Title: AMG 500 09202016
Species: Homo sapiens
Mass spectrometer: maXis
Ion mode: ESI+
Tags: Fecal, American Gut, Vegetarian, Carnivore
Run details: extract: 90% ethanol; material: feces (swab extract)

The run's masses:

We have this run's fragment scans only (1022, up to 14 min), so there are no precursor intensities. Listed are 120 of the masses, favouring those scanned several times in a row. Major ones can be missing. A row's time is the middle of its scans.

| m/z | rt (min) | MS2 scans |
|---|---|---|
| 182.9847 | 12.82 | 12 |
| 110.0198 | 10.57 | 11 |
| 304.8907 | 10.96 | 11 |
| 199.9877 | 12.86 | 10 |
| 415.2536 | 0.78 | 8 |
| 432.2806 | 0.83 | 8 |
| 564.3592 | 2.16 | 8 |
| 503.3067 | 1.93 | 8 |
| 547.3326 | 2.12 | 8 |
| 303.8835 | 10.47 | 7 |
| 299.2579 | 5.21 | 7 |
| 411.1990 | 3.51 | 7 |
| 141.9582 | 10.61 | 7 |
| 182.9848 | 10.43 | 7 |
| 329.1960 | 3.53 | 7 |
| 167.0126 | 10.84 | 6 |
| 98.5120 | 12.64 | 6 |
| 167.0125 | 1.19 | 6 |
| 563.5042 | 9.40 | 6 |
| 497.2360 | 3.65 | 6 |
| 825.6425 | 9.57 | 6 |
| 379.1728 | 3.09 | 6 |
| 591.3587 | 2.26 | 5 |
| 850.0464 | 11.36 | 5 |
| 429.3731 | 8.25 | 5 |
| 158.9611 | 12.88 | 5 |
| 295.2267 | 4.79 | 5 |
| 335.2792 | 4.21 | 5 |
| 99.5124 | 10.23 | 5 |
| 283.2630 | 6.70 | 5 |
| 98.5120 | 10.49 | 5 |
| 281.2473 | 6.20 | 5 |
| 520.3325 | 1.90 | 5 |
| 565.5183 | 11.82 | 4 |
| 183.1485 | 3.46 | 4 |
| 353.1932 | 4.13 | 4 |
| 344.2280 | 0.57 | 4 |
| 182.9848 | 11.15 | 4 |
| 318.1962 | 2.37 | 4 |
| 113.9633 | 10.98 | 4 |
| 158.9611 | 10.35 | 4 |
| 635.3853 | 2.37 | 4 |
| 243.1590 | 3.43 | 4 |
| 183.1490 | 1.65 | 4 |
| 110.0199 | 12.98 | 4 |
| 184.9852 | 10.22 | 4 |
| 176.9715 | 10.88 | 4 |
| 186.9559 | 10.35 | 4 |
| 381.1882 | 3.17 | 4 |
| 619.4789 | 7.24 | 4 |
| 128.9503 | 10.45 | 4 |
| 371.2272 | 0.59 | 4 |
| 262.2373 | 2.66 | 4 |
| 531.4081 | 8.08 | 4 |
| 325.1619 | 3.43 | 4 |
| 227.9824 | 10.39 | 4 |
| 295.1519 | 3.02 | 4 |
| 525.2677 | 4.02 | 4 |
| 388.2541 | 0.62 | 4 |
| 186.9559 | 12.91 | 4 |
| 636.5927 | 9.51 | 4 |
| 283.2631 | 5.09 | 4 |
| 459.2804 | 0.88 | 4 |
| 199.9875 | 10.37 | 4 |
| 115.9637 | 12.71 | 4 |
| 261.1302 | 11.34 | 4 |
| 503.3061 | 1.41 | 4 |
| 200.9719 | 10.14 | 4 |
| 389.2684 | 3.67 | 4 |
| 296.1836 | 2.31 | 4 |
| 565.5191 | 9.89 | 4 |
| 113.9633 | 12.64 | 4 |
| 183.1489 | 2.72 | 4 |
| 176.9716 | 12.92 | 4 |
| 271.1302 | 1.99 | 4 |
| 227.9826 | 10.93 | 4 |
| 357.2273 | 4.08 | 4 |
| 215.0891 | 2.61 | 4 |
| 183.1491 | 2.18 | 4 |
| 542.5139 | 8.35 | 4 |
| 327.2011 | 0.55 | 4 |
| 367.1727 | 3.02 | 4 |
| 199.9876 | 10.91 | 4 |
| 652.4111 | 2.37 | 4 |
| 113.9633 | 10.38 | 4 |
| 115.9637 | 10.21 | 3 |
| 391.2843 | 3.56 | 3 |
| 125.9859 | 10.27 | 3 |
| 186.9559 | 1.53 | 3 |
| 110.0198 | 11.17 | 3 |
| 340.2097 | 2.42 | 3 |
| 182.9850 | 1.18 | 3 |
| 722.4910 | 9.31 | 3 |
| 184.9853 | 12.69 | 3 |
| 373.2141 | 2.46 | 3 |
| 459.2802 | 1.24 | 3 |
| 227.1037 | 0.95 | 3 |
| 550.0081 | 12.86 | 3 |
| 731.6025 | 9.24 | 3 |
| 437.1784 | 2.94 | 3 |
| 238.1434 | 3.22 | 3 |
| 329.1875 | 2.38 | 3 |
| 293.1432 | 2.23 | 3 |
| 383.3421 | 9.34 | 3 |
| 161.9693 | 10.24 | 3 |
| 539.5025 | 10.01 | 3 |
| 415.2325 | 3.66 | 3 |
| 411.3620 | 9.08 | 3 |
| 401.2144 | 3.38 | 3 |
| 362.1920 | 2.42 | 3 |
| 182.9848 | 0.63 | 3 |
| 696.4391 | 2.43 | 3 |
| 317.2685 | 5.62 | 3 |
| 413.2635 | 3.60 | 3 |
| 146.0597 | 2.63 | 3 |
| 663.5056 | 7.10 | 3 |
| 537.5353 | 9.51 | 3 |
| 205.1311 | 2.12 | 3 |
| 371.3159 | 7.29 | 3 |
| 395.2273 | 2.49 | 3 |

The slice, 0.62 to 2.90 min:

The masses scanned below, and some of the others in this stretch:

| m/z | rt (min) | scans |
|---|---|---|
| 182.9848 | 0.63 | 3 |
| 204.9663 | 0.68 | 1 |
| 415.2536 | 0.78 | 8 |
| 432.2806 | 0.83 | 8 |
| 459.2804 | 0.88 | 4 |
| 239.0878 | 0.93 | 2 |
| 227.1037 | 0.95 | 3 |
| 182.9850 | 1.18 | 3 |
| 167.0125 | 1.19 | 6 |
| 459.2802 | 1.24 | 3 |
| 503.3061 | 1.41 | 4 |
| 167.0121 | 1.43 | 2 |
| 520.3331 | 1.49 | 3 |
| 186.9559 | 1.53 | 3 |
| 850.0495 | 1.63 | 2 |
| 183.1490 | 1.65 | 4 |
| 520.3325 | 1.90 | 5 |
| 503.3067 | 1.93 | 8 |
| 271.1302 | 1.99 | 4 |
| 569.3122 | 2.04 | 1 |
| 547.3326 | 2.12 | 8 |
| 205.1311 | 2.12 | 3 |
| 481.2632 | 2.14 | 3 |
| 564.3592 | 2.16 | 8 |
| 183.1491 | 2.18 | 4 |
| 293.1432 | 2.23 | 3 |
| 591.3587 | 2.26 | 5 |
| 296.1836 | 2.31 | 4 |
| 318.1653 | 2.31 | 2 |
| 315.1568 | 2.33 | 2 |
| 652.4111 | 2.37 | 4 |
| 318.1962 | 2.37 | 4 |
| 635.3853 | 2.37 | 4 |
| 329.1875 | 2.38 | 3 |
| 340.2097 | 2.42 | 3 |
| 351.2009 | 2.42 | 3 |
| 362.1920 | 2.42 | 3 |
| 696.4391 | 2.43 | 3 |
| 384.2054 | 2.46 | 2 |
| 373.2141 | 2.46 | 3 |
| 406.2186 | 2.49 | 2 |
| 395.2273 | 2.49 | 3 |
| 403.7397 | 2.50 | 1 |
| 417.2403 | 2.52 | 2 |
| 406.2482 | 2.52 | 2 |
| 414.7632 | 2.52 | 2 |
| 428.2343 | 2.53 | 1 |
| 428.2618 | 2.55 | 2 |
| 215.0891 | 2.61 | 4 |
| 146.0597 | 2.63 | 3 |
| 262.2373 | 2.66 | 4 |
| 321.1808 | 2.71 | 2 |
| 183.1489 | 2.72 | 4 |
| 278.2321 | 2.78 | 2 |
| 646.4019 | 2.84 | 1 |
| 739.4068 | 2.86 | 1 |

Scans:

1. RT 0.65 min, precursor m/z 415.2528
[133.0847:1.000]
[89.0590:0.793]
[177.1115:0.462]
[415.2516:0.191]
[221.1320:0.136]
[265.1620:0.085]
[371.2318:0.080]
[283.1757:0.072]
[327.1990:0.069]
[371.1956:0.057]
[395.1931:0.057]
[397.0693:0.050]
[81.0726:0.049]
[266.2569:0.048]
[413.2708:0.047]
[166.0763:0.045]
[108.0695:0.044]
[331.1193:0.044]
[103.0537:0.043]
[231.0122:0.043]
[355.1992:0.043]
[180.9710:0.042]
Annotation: [M+H]+ of C18H38O10. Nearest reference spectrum Nonaethylene glycol, OCCOCCOCCOCCOCCOCCOCCOCCOCCO; the fit is partial, so an isomer is as likely. Belongs to Organic oxygen compounds > Organooxygen compounds.
Annotated peaks: 415.2516: C18H39O10+ (precursor); 327.1990: C14H31O8+ (loss of C4H8O2); 283.1757: C12H27O7+; 177.1115: C8H17O4+; 133.0847: C6H13O3+; 89.0590: C4H9O2+

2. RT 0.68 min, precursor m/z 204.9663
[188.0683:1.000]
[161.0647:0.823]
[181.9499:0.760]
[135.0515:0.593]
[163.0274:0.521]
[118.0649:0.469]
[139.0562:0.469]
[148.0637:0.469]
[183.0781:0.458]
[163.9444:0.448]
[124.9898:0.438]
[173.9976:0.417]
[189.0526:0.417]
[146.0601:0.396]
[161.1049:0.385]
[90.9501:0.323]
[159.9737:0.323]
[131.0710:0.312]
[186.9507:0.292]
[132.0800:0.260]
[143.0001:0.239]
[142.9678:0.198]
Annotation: Formula: undetermined. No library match.

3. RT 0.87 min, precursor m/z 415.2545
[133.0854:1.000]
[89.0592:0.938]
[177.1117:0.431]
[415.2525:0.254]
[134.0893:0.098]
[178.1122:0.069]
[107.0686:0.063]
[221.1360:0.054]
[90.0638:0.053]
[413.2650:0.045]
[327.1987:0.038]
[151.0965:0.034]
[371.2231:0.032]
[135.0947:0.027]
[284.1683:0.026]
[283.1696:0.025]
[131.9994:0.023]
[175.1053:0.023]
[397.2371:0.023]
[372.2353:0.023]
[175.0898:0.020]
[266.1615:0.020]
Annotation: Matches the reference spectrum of Nonaethylene glycol. Formula C18H38O10, ion [M+H]+, structure C(CO)OCCOCCOCCOCCOCCOCCOCCOCCO. Compound class: Organic oxygen compounds / Organooxygen compounds.
Annotated peaks: 415.2525: C18H39O10+ (precursor); 327.1987: C14H31O8+ (*OCCOCCOCCOCCOCCOCCOCCO); 177.1117: C8H17O4+ (*CCOCCOCCOCCO); 133.0854: C6H13O3+ (*CCOCCOCCO); 89.0592: C4H9O2+ (*CCOCCO)

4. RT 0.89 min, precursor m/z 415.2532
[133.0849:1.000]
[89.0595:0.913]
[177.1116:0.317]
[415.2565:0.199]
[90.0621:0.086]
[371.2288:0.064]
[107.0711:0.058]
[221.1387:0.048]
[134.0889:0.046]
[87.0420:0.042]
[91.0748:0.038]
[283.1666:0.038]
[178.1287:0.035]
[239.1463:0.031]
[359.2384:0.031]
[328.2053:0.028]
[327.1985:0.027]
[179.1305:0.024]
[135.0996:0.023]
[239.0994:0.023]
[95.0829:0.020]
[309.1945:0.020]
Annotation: Level 3: C18H38O10 | [M+H]+ | Nonaethylene glycol or isomer | O(CCO)CCOCCOCCOCCOCCOCCOCCOCCO. Belongs to Organic oxygen compounds > Organooxygen compounds.
Annotated peaks: 415.2565: C18H39O10+ (precursor); 371.2288: C16H35O9+ (loss of C2H4O); 221.1387: C10H21O5+; 177.1116: C8H17O4+; 133.0849: C6H13O3+; 107.0711: C4H11O3+; 91.0748: C4H11O2+; 89.0595: C4H9O2+

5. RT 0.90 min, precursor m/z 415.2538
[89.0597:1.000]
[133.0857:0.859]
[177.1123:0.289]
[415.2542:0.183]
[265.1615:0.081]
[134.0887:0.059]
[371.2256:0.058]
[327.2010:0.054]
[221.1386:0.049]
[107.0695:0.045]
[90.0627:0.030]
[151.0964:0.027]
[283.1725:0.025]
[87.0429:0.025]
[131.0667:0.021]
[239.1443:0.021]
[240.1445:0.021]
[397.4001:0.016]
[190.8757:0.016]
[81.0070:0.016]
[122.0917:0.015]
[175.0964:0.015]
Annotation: Level 2: Nonaethylene glycol | C18H38O10 | [M+H]+ | OCCOCCOCCOCCOCCOCCOCCOCCOCCO. Compound class: Organooxygen compounds.
Annotated peaks: 415.2542: C18H39O10+ (precursor); 371.2256: C16H35O9+ (loss of C2H4O); 327.2010: C14H31O8+ (*OCCOCCOCCOCCOCCOCCOCCO); 221.1386: C10H21O5+ (*CCOCCOCCOCCOCCO); 177.1123: C8H17O4+ (*CCOCCOCCOCCO); 175.0964: C8H15O4+; 133.0857: C6H13O3+ (*CCOCCOCCO); 107.0695: C4H11O3+ (*OCCOCCO); 89.0597: C4H9O2+ (*CCOCCO); 87.0429: C4H7O2+

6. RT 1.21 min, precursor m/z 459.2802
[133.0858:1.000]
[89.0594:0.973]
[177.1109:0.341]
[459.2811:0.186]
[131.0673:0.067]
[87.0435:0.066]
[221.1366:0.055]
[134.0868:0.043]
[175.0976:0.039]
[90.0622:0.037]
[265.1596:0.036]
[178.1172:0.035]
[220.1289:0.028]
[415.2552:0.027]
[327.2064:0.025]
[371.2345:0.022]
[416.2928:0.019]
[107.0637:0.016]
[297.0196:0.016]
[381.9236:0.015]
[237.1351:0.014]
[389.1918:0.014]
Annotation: [M+H]+ of C20H42O11. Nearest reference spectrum decaethylene glycol, OCCOCCOCCOCCOCCOCCOCCOCCOCCOCCO; the fit is partial, so an isomer is as likely. Compound class: Organic oxygen compounds / Organooxygen compounds.
Annotated peaks: 459.2811: C20H43O11+ (precursor); 415.2552: C18H39O10+ (loss of C2H4O); 221.1366: C10H21O5+; 177.1109: C8H17O4+; 133.0858: C6H13O3+; 89.0594: C4H9O2+; 87.0435: C4H7O2+

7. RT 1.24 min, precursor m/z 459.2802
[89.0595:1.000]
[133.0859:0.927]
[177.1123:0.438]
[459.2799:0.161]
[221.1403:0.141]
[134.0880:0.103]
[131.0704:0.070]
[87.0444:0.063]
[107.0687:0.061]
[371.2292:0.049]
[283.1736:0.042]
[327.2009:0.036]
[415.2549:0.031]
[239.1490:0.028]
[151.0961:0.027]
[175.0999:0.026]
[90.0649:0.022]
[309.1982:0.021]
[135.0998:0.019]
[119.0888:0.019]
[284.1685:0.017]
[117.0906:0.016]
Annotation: C20H42O11, [M+H]+: decaethylene glycol or an isomer (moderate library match). OCCOCCOCCOCCOCCOCCOCCOCCOCCOCCO. (Organic oxygen compounds > Organooxygen compounds).
Annotated peaks: 459.2799: C20H43O11+ (precursor); 415.2549: C18H39O10+ (loss of C2H4O); 371.2292: C16H35O9+ (loss of C4H8O2); 327.2009: C14H31O8+; 283.1736: C12H27O7+; 239.1490: C10H23O6+; 177.1123: C8H17O4+; 133.0859: C6H13O3+; 131.0704: C6H11O3+; 117.0906: C6H13O2+; 89.0595: C4H9O2+; 87.0444: C4H7O2+

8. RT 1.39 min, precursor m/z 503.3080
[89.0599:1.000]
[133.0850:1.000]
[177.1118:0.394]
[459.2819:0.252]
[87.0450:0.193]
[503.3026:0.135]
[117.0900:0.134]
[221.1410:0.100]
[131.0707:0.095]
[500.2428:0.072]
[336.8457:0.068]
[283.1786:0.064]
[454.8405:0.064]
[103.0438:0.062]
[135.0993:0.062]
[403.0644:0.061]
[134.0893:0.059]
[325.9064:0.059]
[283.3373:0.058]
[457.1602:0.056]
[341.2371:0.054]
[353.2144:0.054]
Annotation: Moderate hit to undecaethylene glycol, C(COCCOCCOCCO)OCCOCCOCCOCCOCCOCCOCCO; C22H46O12 as [M+H]+. The formula is firmer than the structure. Class: Organooxygen compounds.
Annotated peaks: 503.3026: C22H47O12+ (precursor); 459.2819: C20H43O11+ (loss of C2H4O); 177.1118: C8H17O4+; 133.0850: C6H13O3+; 131.0707: C6H11O3+; 117.0900: C6H13O2+; 89.0599: C4H9O2+; 87.0450: C4H7O2+

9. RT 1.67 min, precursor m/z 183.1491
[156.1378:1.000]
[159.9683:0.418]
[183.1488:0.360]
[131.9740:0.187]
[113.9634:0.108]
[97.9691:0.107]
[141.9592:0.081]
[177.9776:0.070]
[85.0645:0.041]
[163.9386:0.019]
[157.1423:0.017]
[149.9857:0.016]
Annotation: Ion C10H19N2O+, likely [M+H]+ of C10H18N2O; structure open.
Annotated peaks: 183.1488: C10H19N2O+ (precursor); 156.1378: C9H18NO+ (loss of HCN); 85.0645: C5H9O+ (loss of C5H10N2)

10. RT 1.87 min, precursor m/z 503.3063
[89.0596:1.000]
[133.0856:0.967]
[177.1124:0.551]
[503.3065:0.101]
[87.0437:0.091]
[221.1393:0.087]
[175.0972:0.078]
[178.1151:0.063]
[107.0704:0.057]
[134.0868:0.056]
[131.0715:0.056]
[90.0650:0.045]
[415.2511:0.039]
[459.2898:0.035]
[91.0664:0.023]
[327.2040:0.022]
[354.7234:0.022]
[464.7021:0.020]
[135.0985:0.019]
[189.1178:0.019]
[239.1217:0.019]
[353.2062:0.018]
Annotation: C22H46O12, seen as [M+H]+. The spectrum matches undecaethylene glycol, OCCOCCOCCOCCOCCOCCOCCOCCOCCOCCOCCO (MSI level 2). Belongs to Organic oxygen compounds / Organooxygen compounds.
Annotated peaks: 503.3065: C22H47O12+ (precursor); 221.1393: C10H21O5+ (*CCOCCOCCOCCOCCO); 177.1124: C8H17O4+ (*CCOCCOCCOCCO); 175.0972: C8H15O4+; 133.0856: C6H13O3+ (*CCOCCOCCO); 107.0704: C4H11O3+ (*OCCOCCO); 89.0596: C4H9O2+ (*CCOCCO); 87.0437: C4H7O2+

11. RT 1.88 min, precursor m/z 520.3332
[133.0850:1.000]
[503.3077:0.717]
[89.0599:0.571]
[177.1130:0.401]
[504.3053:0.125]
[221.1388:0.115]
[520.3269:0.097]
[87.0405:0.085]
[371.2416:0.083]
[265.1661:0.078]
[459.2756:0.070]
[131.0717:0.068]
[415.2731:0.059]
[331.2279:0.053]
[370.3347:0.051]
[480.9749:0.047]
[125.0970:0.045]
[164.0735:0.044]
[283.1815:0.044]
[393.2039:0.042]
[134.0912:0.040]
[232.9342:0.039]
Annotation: Comes out with scan 10, and the two masses fit one molecule, C22H46O12, as [M+H]+ there and [M+NH4]+ here. undecaethylene glycol, OCCOCCOCCOCCOCCOCCOCCOCCOCCOCCOCCO; C22H46O12, [M+NH4]+. No standard was run. Class: Organooxygen compounds.
Annotated peaks: 520.3269: C22H50NO12+ (precursor); 503.3077: C22H47O12+ (loss of NH3); 371.2416: C20H35O6+; 221.1388: C10H21O5+ (*CCOCCOCCOCCOCCO); 177.1130: C8H17O4+ (*CCOCCOCCOCCO); 133.0850: C6H13O3+ (*CCOCCOCCO); 89.0599: C4H9O2+ (*CCOCCO)
Ranked candidates for C22H46O12 [M+NH4]+: 0.91 undecaethylene glycol, OCCOCCOCCOCCOCCOCCOCCOCCOCCOCCOCCO; 0.09 other

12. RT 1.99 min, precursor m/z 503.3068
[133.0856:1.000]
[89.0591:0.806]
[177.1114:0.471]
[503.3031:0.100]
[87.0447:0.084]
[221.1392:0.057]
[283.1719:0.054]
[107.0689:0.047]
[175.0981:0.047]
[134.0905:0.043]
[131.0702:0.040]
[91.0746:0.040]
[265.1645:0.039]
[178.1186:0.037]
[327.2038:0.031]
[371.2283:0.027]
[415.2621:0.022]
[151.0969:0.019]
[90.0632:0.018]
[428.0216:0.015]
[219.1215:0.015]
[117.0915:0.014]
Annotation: C22H46O12, seen as [M+H]+. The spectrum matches undecaethylene glycol, O(CCOCCOCCOCCO)CCOCCOCCOCCOCCOCCOCCO (MSI level 2). (Organic oxygen compounds / Organooxygen compounds).
Annotated peaks: 503.3031: C22H47O12+ (precursor); 265.1645: C12H25O6+ (*CCOCCOCCOCCOCCOCCO); 221.1392: C10H21O5+ (*CCOCCOCCOCCOCCO); 177.1114: C8H17O4+ (*CCOCCOCCOCCO); 133.0856: C6H13O3+ (*CCOCCOCCO); 131.0702: C6H11O3+; 117.0915: C6H13O2+; 89.0591: C4H9O2+ (*CCOCCO); 87.0447: C4H7O2+

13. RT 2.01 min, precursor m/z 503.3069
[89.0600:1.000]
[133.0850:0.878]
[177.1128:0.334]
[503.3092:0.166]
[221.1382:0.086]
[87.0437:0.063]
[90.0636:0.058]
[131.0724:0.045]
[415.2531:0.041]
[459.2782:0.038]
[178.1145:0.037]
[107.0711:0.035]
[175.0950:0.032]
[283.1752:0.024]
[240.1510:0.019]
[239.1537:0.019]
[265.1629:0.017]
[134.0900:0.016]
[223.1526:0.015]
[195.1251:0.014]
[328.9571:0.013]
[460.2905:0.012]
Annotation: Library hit: undecaethylene glycol; C22H46O12; [M+H]+; OCCOCCOCCOCCOCCOCCOCCOCCOCCOCCOCCO. Belongs to Organic oxygen compounds > Organooxygen compounds.
Annotated peaks: 503.3092: C22H47O12+ (precursor); 283.1752: C12H27O7+ (*OCCOCCOCCOCCOCCOCCO); 265.1629: C12H25O6+ (*CCOCCOCCOCCOCCOCCO); 221.1382: C10H21O5+ (*CCOCCOCCOCCOCCO); 177.1128: C8H17O4+ (*CCOCCOCCOCCO); 133.0850: C6H13O3+ (*CCOCCOCCO); 107.0711: C4H11O3+ (*OCCOCCO); 89.0600: C4H9O2+ (*CCOCCO); 87.0437: C4H7O2+

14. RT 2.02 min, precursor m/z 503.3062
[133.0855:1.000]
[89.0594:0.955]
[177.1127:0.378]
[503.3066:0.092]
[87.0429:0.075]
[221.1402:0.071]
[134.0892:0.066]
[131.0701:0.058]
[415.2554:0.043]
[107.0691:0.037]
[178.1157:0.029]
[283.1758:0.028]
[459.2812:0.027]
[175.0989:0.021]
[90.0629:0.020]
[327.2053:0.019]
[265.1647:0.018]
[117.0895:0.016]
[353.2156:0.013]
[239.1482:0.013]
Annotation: [M+H]+ of undecaethylene glycol (C22H46O12); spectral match. OCCOCCOCCOCCOCCOCCOCCOCCOCCOCCOCCO. Class: Organic oxygen compounds / Organooxygen compounds.
Annotated peaks: 503.3066: C22H47O12+ (precursor); 459.2812: C20H43O11+ (loss of C2H4O); 283.1758: C12H27O7+ (*OCCOCCOCCOCCOCCOCCO); 265.1647: C12H25O6+ (*CCOCCOCCOCCOCCOCCO); 239.1482: C10H23O6+ (*OCCOCCOCCOCCOCCO); 177.1127: C8H17O4+ (*CCOCCOCCOCCO); 133.0855: C6H13O3+ (*CCOCCOCCO); 131.0701: C6H11O3+; 107.0691: C4H11O3+ (*OCCOCCO); 89.0594: C4H9O2+ (*CCOCCO); 87.0429: C4H7O2+

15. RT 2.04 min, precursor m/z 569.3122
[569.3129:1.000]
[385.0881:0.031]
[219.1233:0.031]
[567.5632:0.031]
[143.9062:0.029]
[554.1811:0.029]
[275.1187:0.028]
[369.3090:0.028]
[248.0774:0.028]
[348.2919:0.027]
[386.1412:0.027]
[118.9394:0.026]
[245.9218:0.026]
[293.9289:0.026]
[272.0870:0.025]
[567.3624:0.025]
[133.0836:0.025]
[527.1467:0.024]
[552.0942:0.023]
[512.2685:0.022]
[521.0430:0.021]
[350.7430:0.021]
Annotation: Ion formula probably C24H50NaO13+. Another ion of the same compound would help confirm this.

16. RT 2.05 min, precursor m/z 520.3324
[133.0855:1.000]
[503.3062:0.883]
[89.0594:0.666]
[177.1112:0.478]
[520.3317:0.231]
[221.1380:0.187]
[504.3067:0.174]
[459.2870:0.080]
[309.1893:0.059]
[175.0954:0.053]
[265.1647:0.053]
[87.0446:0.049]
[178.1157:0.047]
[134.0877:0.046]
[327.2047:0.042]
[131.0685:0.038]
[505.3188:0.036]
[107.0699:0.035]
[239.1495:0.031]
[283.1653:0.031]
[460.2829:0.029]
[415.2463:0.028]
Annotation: Elutes with scan 10, and the two masses fit one molecule, C22H46O12, as [M+H]+ there and [M+NH4]+ here. [M+NH4]+ of C22H46O12. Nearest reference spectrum undecaethylene glycol, OCCOCCOCCOCCOCCOCCOCCOCCOCCOCCOCCO; the fit is partial, so an isomer is as likely. Belongs to Organooxygen compounds.
Annotated peaks: 520.3317: C22H50NO12+ (precursor); 503.3062: C22H47O12+ (loss of NH3); 221.1380: C10H21O5+; 177.1112: C8H17O4+; 175.0954: C8H15O4+; 133.0855: C6H13O3+; 89.0594: C4H9O2+; 87.0446: C4H7O2+

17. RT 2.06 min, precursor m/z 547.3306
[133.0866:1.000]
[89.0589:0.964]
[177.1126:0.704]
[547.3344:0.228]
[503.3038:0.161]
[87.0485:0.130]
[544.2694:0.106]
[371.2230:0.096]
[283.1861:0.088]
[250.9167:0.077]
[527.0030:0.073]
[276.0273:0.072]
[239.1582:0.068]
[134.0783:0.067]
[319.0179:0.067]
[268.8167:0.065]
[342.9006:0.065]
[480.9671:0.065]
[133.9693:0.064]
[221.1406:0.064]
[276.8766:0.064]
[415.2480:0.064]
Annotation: Likely dodecaethylene glycol, OCCOCCOCCOCCOCCOCCOCCOCCOCCOCCOCCOCCO (C24H50O13, [M+H]+). Class: Organooxygen compounds.
Annotated peaks: 547.3344: C24H51O13+ (precursor); 503.3038: C22H47O12+ (loss of C2H4O); 177.1126: C8H17O4+ (*CCOCCOCCOCCO); 133.0866: C6H13O3+ (*CCOCCOCCO); 89.0589: C4H9O2+ (*CCOCCO)
Ranked candidates for C24H50O13 [M+H]+: 0.83 dodecaethylene glycol, OCCOCCOCCOCCOCCOCCOCCOCCOCCOCCOCCOCCO; 0.05 OCCOCCOCCOCCOCCOCCCCOCCOCCOCCOCCOCCOO; 0.12 other

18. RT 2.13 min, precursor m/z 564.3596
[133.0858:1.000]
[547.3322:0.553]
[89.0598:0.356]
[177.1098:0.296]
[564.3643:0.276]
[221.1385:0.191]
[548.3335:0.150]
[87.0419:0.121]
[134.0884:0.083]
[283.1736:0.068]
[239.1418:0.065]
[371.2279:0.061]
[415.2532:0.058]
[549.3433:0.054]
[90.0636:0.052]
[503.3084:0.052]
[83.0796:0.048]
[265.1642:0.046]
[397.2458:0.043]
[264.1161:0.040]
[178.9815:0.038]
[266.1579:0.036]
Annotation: Elutes with scan 17, and together they fit one molecule, C24H50O13, as [M+H]+ there and [M+NH4]+ here. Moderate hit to dodecaethylene glycol, C(COCCOCCOCCOCCOCCOCCOCCO)OCCOCCOCCOCCO; C24H50O13 as [M+NH4]+. The formula is firmer than the structure. Class: Organic oxygen compounds > Organooxygen compounds.
Annotated peaks: 564.3643: C24H54NO13+ (precursor); 547.3322: C24H51O13+ (loss of NH3); 265.1642: C12H25O6+; 221.1385: C10H21O5+; 133.0858: C6H13O3+; 89.0598: C4H9O2+

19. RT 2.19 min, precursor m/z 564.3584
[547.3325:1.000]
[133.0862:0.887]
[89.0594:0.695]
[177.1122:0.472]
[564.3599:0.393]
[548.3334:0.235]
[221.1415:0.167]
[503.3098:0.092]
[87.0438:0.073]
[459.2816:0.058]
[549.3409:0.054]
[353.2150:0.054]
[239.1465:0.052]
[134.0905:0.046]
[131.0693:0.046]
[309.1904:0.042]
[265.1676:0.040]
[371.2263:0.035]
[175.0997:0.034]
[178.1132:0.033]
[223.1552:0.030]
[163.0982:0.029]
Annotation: Comes out with scan 17, and the two masses fit one molecule, C24H50O13, as [M+H]+ there and [M+NH4]+ here. Level 3: C24H50O13 | [M+NH4]+ | dodecaethylene glycol or isomer | OCCOCCOCCOCCOCCOCCOCCOCCOCCOCCOCCOCCO. Belongs to Organooxygen compounds.
Annotated peaks: 564.3599: C24H54NO13+ (precursor); 547.3325: C24H51O13+ (loss of NH3); 309.1904: C14H29O7+; 221.1415: C13H19NO2+•; 177.1122: C8H17O4+; 133.0862: C6H13O3+; 131.0693: C6H11O3+; 89.0594: C4H9O2+; 87.0438: C4H7O2+

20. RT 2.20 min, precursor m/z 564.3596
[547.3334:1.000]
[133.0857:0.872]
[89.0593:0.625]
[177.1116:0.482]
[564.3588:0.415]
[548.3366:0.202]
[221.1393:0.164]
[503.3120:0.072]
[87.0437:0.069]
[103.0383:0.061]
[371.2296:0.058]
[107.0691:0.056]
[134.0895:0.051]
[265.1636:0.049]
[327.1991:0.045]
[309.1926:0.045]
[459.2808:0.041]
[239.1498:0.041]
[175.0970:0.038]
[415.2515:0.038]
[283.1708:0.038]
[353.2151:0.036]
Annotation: Appears at about the same time as scan 17, and the two masses fit one molecule, C24H50O13, as [M+H]+ there and [M+NH4]+ here. Tentative: dodecaethylene glycol (C24H50O13, [M+NH4]+), OCCOCCOCCOCCOCCOCCOCCOCCOCCOCCOCCOCCO, or a close isomer. (Organic oxygen compounds / Organooxygen compounds).
Annotated peaks: 564.3588: C24H54NO13+ (precursor); 547.3334: C24H51O13+ (loss of NH3); 265.1636: C12H25O6+; 221.1393: C10H21O5+; 177.1116: C8H17O4+; 175.0970: C8H15O4+; 133.0857: C6H13O3+; 89.0593: C4H9O2+; 87.0437: C4H7O2+

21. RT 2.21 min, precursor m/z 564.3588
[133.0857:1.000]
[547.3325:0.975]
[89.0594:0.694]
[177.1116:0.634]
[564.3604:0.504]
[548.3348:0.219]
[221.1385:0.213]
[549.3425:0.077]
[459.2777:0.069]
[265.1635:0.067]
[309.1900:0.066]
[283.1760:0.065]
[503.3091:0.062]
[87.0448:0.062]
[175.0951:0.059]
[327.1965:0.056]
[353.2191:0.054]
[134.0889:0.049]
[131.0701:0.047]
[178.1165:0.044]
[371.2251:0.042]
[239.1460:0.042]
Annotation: Elutes with scan 17, and together they fit one molecule, C24H50O13, as [M+H]+ there and [M+NH4]+ here. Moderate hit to dodecaethylene glycol, OCCOCCOCCOCCOCCOCCOCCOCCOCCOCCOCCOCCO; C24H50O13 as [M+NH4]+. The formula is firmer than the structure. Class: Organic oxygen compounds > Organooxygen compounds.
Annotated peaks: 564.3604: C24H54NO13+ (precursor); 547.3325: C24H51O13+ (loss of NH3); 309.1900: C14H29O7+; 265.1635: C12H25O6+; 221.1385: C10H21O5+; 177.1116: C8H17O4+; 175.0951: C8H15O4+; 133.0857: C6H13O3+; 131.0701: C6H11O3+; 89.0594: C4H9O2+; 87.0448: C4H7O2+

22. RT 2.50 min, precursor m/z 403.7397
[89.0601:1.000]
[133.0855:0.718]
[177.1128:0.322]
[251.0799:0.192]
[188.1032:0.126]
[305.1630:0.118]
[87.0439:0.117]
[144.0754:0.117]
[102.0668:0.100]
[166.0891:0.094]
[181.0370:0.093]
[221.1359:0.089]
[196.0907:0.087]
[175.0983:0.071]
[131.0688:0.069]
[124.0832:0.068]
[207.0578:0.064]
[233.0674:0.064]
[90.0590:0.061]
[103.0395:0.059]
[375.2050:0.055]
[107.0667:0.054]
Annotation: Small ions: 103.0395 C4H7O3+, 89.0601 C4H9O2+, 87.0439 C4H7O2+. Often a marker: 89.0601 (polyethylene glycol unit); isomers are possible. Formula: undetermined. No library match.

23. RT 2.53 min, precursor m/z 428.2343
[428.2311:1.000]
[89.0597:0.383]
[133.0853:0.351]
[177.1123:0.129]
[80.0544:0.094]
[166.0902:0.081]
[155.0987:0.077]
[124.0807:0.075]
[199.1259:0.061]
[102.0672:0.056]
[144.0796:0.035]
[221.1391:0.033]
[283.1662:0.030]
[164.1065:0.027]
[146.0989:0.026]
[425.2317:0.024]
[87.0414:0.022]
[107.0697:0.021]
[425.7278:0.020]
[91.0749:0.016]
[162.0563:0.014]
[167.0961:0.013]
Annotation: Small ions: 107.0697 C4H11O3+, 89.0597 C4H9O2+. Often a marker: 89.0597 (polyethylene glycol unit); isomers are possible. Formula: undetermined. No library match.

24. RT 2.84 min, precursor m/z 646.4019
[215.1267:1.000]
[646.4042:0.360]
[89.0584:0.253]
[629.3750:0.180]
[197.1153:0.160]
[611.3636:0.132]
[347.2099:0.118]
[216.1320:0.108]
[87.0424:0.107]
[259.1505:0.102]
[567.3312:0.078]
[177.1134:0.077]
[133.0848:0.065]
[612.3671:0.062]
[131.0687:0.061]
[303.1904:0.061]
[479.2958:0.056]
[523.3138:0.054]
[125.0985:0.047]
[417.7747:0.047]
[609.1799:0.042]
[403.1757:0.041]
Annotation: Ion C29H60NO14+, likely [M+NH4]+ of C29H56O14; structure open. This scan alone may not settle the call.
Annotated peaks: 646.4042: C29H60NO14+ (precursor); 629.3750: C29H57O14+ (loss of NH3); 611.3636: C29H55O13+ (loss of H2O + NH3); 347.2099: C20H29NO4+•; 215.1267: C11H19O4+; 133.0848: C6H13O3+
Ranked candidates for C29H56O14 [M+NH4]+: 0.14 O=C(O)CCCCCCCC(=O)OCCOCCOCCOCCOCCOCCOCCOCCOCCOCCO (in silico); 0.86 other

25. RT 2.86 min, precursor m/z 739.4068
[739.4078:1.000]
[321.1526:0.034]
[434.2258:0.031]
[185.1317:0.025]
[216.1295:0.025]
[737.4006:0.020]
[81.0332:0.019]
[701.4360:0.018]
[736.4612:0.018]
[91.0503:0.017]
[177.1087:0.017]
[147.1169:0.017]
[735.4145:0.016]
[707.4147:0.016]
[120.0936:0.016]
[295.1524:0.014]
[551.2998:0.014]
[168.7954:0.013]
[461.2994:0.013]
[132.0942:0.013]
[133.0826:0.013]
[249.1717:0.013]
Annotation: Ion formula C33H64NaO16+; adduct and structure open. Another ion of the same compound would help confirm this.

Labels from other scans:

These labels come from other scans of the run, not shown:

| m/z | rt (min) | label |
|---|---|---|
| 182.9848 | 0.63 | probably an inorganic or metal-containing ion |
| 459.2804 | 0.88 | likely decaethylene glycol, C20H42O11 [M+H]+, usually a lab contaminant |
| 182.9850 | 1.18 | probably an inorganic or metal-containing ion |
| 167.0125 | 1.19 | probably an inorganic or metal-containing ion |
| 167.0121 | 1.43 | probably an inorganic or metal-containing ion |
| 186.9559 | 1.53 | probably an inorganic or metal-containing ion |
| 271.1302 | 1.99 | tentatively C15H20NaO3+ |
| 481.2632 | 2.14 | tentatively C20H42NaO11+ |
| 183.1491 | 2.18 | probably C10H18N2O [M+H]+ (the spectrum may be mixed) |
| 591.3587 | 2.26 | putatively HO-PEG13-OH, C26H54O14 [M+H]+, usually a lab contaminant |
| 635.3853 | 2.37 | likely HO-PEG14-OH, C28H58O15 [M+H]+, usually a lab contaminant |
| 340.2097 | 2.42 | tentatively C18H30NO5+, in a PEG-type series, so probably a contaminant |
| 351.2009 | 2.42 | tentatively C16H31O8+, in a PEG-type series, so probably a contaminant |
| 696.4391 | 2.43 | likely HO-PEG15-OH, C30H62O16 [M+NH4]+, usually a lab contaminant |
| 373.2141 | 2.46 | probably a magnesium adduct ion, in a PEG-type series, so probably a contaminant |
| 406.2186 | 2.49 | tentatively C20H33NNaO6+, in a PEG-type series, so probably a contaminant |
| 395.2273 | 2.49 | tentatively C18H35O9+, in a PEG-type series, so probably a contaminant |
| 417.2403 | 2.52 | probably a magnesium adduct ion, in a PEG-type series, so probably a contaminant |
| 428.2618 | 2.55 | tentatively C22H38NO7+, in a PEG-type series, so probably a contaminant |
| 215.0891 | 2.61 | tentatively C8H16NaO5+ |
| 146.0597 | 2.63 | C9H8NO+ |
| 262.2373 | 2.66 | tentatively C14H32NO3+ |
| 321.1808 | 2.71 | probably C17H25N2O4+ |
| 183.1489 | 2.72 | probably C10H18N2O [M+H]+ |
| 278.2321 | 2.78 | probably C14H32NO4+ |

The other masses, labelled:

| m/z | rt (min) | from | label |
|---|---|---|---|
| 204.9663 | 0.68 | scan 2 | unknown |
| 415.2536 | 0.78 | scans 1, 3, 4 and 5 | putatively Nonaethylene glycol, C18H38O10 [M+H]+, usually a lab contaminant |
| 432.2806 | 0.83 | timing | probably [M+NH4]+ of the molecule that gives 415.2536 (putatively Nonaethylene glycol), usually a lab contaminant |
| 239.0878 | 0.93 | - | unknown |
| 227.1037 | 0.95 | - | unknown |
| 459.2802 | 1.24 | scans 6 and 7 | tentatively decaethylene glycol or an isomer, C20H42O11 [M+H]+, usually a lab contaminant |
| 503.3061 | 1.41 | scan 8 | tentatively undecaethylene glycol or an isomer, C22H46O12 [M+H]+, usually a lab contaminant |
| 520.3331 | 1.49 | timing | probably [M+NH4]+ of the molecule that gives 503.3061 (tentatively undecaethylene glycol or an isomer), usually a lab contaminant |
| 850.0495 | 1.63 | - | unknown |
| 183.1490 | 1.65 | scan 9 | probably C10H18N2O [M+H]+ |
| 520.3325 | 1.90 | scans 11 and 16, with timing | probably [M+NH4]+ of the molecule that gives 503.3067 (putatively undecaethylene glycol), usually a lab contaminant |
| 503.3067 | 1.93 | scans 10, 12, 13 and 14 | putatively undecaethylene glycol, C22H46O12 [M+H]+, usually a lab contaminant |
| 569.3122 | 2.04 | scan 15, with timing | probably [M+Na]+ of the molecule that gives 547.3326 (likely dodecaethylene glycol), usually a lab contaminant |
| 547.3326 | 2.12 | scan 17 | likely dodecaethylene glycol, C24H50O13 [M+H]+, usually a lab contaminant |
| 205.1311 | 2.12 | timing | probably [M+Na]+ of the molecule that gives 183.1491 (C10H18N2O) |
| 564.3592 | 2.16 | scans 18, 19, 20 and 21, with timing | probably [M+NH4]+ of the molecule that gives 547.3326 (likely dodecaethylene glycol), usually a lab contaminant |
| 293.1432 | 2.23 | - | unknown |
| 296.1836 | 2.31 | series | likely an ethoxylated polymer, in a series with steps of C2H4O |
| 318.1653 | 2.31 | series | likely an ethoxylated polymer, in a series with steps of C2H4O |
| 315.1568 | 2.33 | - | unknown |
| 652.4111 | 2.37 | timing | probably [M+NH4]+ of the molecule that gives 635.3853 (likely HO-PEG14-OH), usually a lab contaminant |
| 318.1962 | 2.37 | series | likely an ethoxylated polymer, in a series with steps of C2H4O |
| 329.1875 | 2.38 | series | likely an ethoxylated polymer, in a series with steps of C2H4O |
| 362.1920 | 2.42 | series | likely an ethoxylated polymer, in a series with steps of C2H4O |
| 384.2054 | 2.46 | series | likely an ethoxylated polymer, in a series with steps of C2H4O |
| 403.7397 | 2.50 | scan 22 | unknown |
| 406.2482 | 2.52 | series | likely an ethoxylated polymer, in a series with steps of C2H4O |
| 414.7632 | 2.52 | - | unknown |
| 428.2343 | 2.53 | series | likely an ethoxylated polymer, in a series with steps of C2H4O |
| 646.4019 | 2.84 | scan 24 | probably C29H56O14 [M+NH4]+ |
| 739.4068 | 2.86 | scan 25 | probably C33H64NaO16+ |

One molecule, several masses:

- At 0.78 min, 2 masses probably come from one molecule, putatively Nonaethylene glycol (C18H38O10), usually a lab contaminant: 415.2536 [M+H]+ and 432.2806 [M+NH4]+.
- At 1.41 min, 2 masses probably come from one molecule, tentatively undecaethylene glycol or an isomer (C22H46O12), usually a lab contaminant: 503.3061 [M+H]+ and 520.3331 [M+NH4]+.
- At 1.93 min, 2 masses probably come from one molecule, putatively undecaethylene glycol (C22H46O12), usually a lab contaminant: 503.3067 [M+H]+ and 520.3325 [M+NH4]+.
- At 2.12 min, 3 masses probably come from one molecule, likely dodecaethylene glycol (C24H50O13), usually a lab contaminant: 547.3326 [M+H]+, 569.3122 [M+Na]+ and 564.3592 [M+NH4]+.
- At 2.18 min, 2 masses probably come from one molecule, C10H18N2O: 183.1491 [M+H]+ and 205.1311 [M+Na]+.
- At 2.37 min, 2 masses probably come from one molecule, likely HO-PEG14-OH (C28H58O15), usually a lab contaminant: 635.3853 [M+H]+ and 652.4111 [M+NH4]+.